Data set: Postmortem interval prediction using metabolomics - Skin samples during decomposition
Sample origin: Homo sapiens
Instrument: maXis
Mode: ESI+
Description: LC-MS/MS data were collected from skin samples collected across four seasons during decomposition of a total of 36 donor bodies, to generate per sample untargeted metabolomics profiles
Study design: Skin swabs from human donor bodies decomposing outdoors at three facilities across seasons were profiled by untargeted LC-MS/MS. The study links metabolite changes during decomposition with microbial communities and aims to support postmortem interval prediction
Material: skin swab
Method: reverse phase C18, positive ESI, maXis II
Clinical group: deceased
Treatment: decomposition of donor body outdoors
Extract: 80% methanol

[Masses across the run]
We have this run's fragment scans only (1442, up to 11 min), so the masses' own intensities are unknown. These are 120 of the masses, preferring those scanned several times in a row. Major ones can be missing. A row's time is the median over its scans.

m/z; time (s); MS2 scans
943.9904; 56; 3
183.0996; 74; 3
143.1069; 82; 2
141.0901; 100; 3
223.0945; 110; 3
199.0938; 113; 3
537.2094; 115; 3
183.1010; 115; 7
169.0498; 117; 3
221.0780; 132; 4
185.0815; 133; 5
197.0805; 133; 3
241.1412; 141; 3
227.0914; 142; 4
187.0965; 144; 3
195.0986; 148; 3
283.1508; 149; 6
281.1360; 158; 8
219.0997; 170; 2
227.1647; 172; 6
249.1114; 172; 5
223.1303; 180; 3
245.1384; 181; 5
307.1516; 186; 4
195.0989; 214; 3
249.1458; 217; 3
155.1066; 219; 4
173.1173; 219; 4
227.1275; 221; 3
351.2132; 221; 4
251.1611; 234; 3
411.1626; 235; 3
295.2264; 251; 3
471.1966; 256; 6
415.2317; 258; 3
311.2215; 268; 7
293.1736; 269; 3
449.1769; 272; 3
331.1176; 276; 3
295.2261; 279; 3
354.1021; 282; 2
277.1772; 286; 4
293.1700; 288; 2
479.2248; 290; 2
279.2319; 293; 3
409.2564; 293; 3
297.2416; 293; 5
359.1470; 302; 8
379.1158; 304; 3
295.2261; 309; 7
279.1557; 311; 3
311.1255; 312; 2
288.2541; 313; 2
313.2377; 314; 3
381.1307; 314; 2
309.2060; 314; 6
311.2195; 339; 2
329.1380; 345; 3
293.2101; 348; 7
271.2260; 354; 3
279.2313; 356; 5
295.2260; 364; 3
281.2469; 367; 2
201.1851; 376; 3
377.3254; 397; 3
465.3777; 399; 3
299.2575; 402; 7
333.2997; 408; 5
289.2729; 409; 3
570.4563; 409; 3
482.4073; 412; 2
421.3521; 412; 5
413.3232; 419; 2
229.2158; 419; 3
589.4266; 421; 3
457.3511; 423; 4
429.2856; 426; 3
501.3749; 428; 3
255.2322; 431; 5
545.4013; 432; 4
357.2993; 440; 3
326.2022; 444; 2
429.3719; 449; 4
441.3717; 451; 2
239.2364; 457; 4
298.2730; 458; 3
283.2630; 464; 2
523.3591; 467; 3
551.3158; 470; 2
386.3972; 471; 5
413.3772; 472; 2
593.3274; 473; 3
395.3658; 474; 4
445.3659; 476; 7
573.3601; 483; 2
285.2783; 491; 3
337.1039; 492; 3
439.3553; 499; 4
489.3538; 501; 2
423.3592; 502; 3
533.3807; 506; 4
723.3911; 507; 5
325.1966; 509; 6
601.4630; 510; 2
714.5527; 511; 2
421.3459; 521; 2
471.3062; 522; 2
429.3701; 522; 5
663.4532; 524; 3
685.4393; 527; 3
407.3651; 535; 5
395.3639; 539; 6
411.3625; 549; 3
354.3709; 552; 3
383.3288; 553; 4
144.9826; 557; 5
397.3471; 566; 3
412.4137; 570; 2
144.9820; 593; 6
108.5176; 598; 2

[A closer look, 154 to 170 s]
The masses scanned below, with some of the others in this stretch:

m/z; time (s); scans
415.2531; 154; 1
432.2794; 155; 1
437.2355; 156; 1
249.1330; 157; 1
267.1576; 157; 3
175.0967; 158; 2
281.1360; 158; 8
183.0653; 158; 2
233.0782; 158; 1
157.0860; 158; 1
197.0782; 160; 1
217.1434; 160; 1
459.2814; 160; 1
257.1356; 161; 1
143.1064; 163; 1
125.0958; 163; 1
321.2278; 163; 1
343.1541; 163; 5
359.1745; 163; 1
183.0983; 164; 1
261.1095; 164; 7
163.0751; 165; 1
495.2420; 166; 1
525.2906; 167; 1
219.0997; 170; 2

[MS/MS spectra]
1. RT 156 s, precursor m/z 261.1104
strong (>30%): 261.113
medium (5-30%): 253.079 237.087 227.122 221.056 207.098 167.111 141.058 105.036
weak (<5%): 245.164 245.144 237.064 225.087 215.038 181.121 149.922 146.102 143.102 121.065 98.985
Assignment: Tentative composition C13H18NaO4+. This ion alone may not settle the call.

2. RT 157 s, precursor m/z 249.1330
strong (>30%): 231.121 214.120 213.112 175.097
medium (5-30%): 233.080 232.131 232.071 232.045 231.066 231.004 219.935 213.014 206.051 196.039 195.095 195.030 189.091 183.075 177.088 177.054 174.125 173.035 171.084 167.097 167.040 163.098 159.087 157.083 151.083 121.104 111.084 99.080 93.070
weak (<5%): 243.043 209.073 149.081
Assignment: A weak lead: MG 8:1;O2, C11H20O6, [M+H]+. Estimated probability 0.50.
Annotated peaks: 231.121 C11H19O5+ (loss of H2O); 213.112 C11H17O4+ (loss of 2 H2O); 175.097 C8H15O4+ (loss of C3H6O2); 163.098 C7H15O4+ (loss of C4H6O2); 149.081 C6H13O4+; 99.080 C6H11O+; 93.070 C7H9+

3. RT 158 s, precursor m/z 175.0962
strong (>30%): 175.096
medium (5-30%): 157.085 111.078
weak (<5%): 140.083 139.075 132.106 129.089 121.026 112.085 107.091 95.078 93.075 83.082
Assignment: Composition C8H15O4+; not identified further. This scan alone may not settle the call.

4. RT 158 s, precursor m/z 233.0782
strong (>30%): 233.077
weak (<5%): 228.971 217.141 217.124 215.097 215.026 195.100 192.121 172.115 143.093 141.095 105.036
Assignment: Tentative composition C11H14NaO4+. This scan alone may not settle the call.

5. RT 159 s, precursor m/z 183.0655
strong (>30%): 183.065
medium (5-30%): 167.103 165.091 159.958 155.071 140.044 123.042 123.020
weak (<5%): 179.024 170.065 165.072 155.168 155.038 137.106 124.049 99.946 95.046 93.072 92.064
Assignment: C9H11O4+; most likely C9H10O4 as [M+H]+. No structure assigned.

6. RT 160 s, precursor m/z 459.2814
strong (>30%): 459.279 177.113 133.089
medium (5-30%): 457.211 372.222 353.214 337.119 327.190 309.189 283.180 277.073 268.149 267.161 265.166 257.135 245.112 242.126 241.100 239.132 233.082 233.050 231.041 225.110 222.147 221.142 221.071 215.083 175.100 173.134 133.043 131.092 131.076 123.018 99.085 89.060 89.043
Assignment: Likely decaethylene glycol, OCCOCCOCCOCCOCCOCCOCCOCCOCCOCCO (C20H42O11, [M+H]+).

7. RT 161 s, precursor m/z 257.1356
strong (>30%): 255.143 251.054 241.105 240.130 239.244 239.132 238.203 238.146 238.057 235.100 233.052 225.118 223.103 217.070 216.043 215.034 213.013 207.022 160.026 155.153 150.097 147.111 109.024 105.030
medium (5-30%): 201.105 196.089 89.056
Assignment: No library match. Formula: undetermined. Fragments with one fitting formula: 147.111 C6H15N2O2+.

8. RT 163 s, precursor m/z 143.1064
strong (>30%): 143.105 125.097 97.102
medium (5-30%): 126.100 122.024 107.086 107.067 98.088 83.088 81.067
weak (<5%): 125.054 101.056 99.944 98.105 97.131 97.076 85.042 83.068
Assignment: C8H15O2+; most likely C8H14O2 as [M+H]+. No structure assigned. This scan alone may not settle the call. Estimated probability 0.82.
Annotated peaks: 143.105 precursor; 125.097 C8H13O+ (loss of H2O); 107.086 C8H11+ (loss of 2 H2O); 97.102 C7H13+ (loss of CH2O2)
Chance of each structure for C8H14O2 [M+H]+: CCCC1CCCC(=O)O1 22%; gamma-Octanolactone, CCCCC1CCC(=O)O1 8%; 3-propyloxan-2-one, CCCC1CCCOC1=O 7%; none of these 63%

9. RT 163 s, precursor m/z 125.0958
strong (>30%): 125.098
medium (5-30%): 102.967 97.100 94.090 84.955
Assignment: C8H13O+; most likely C8H12O as [M+H]+. No structure assigned. Estimated probability 0.73.
Annotated peaks: 125.098 precursor; 97.100 C7H13+ (loss of CO)

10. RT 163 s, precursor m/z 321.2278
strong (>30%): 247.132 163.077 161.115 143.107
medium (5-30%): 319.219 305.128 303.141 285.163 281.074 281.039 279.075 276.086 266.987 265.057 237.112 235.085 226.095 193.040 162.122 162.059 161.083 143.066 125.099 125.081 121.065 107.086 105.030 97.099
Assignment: Composition C16H33O6+; not identified further. This scan alone may not settle the call. Some main peaks are unassigned, so the spectrum may be mixed.

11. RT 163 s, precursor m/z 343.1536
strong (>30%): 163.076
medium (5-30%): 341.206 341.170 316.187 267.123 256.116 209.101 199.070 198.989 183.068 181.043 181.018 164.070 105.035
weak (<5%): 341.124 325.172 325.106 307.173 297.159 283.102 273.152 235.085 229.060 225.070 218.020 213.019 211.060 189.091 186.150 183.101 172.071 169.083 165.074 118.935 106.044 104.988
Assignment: Tentatively Di(propylene glycol) dibenzoate, CC(COCC(C)OC(=O)c1ccccc1)OC(=O)c1ccccc1 (C20H22O5, [M+H]+). Estimated probability 0.54.
Annotated peaks: 267.123 C14H19O5+ (loss of C6H4); 183.101 C10H15O3+; 163.076 C10H11O2+; 105.035 C7H5O+
Chance of each structure for C20H22O5 [M+H]+: Di(propylene glycol) dibenzoate, CC(COCC(C)OC(=O)c1ccccc1)OC(=O)c1ccccc1 54%; 2-(2-benzoyloxypropoxy)propyl benzoate, CC(COC(=O)c1ccccc1)OCC(C)OC(=O)c1ccccc1 9%; 3-(3-benzoyloxypropoxy)propyl benzoate, O=C(OCCCOCCCOC(=O)c1ccccc1)c1ccccc1 6%; none of these 31%

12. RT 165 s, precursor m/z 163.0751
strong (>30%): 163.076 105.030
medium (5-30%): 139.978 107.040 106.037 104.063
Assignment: Composition C10H11O2+; not identified further. This scan alone may not settle the call.

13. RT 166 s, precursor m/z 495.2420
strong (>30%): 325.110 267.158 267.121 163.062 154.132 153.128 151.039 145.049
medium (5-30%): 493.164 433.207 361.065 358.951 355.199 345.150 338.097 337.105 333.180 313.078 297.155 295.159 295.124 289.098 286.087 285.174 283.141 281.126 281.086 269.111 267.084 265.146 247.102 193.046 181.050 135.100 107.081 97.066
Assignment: Tentative composition C22H39O12+. Estimated probability 0.57.
Annotated peaks: 433.207 C20H33O10+ (loss of C2H6O2); 355.199 C15H31O9+; 325.110 C12H21O10+; 313.078 C10H17O11+; 297.155 C12H25O8+; 283.141 C11H23O8+; 281.086 C10H17O9+; 267.158 C15H23O4+; 267.121 C14H19O5+; 267.084 C13H15O6+; 265.146 C15H21O4+; 181.050 C9H9O4+; 163.062 C6H11O5+; 153.128 C10H17O+; 151.039 C8H7O3+; 145.049 C6H9O4+; 135.100 C6H15O3+; 97.066 C6H9O+

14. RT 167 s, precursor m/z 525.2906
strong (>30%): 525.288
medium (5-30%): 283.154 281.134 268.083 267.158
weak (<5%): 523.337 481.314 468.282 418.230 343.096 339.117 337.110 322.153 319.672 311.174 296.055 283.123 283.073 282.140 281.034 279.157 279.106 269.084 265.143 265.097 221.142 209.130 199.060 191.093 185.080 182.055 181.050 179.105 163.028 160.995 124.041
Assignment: Tentative composition C22H46NaO12+. This ion alone may not settle the call. Estimated probability 0.85.
Annotated peaks: 525.288 precursor; 337.110 C11H22NaO10+; 191.093 C8H15O5+; 181.050 C9H9O4+

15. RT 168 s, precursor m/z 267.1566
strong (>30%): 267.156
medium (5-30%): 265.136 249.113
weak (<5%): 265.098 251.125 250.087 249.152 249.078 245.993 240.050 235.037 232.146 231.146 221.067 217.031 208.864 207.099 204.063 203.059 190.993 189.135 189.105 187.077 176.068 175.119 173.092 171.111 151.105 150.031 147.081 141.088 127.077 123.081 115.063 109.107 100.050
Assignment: Composition C13H24NaO4+; not identified further. This scan alone may not settle the call.

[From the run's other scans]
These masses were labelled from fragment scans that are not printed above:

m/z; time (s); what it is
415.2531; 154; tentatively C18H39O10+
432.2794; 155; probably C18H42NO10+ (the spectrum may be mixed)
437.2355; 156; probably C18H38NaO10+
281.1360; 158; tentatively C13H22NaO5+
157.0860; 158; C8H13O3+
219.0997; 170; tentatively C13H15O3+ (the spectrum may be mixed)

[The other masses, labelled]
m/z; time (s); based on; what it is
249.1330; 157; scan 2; tentatively MG 8:1;O2, C11H20O6 [M+H]+
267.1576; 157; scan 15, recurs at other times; probably C13H24NaO4+ (perhaps background, or a peak's tail)
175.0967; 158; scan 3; probably C8H15O4+
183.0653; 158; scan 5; probably C9H10O4 [M+H]+
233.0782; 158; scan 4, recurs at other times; tentatively C11H14NaO4+ (perhaps background, or a peak's tail)
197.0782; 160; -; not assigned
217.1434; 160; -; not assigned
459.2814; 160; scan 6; likely decaethylene glycol, C20H42O11 [M+H]+, usually a lab contaminant
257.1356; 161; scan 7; not assigned
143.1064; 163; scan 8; probably C8H14O2 [M+H]+
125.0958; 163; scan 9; probably C8H12O [M+H]+
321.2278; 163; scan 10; probably C16H33O6+ (the spectrum may be mixed)
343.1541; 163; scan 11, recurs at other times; tentatively Di(propylene glycol) dibenzoate, C20H22O5 [M+H]+, usually a lab contaminant (perhaps background, or a peak's tail)
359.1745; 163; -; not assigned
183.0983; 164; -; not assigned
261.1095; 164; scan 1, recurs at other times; tentatively C13H18NaO4+ (perhaps background, or a peak's tail)
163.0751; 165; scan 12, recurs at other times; probably C10H11O2+ (perhaps background, or a peak's tail)
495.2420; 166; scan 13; tentatively C22H39O12+
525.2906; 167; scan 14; tentatively C22H46NaO12+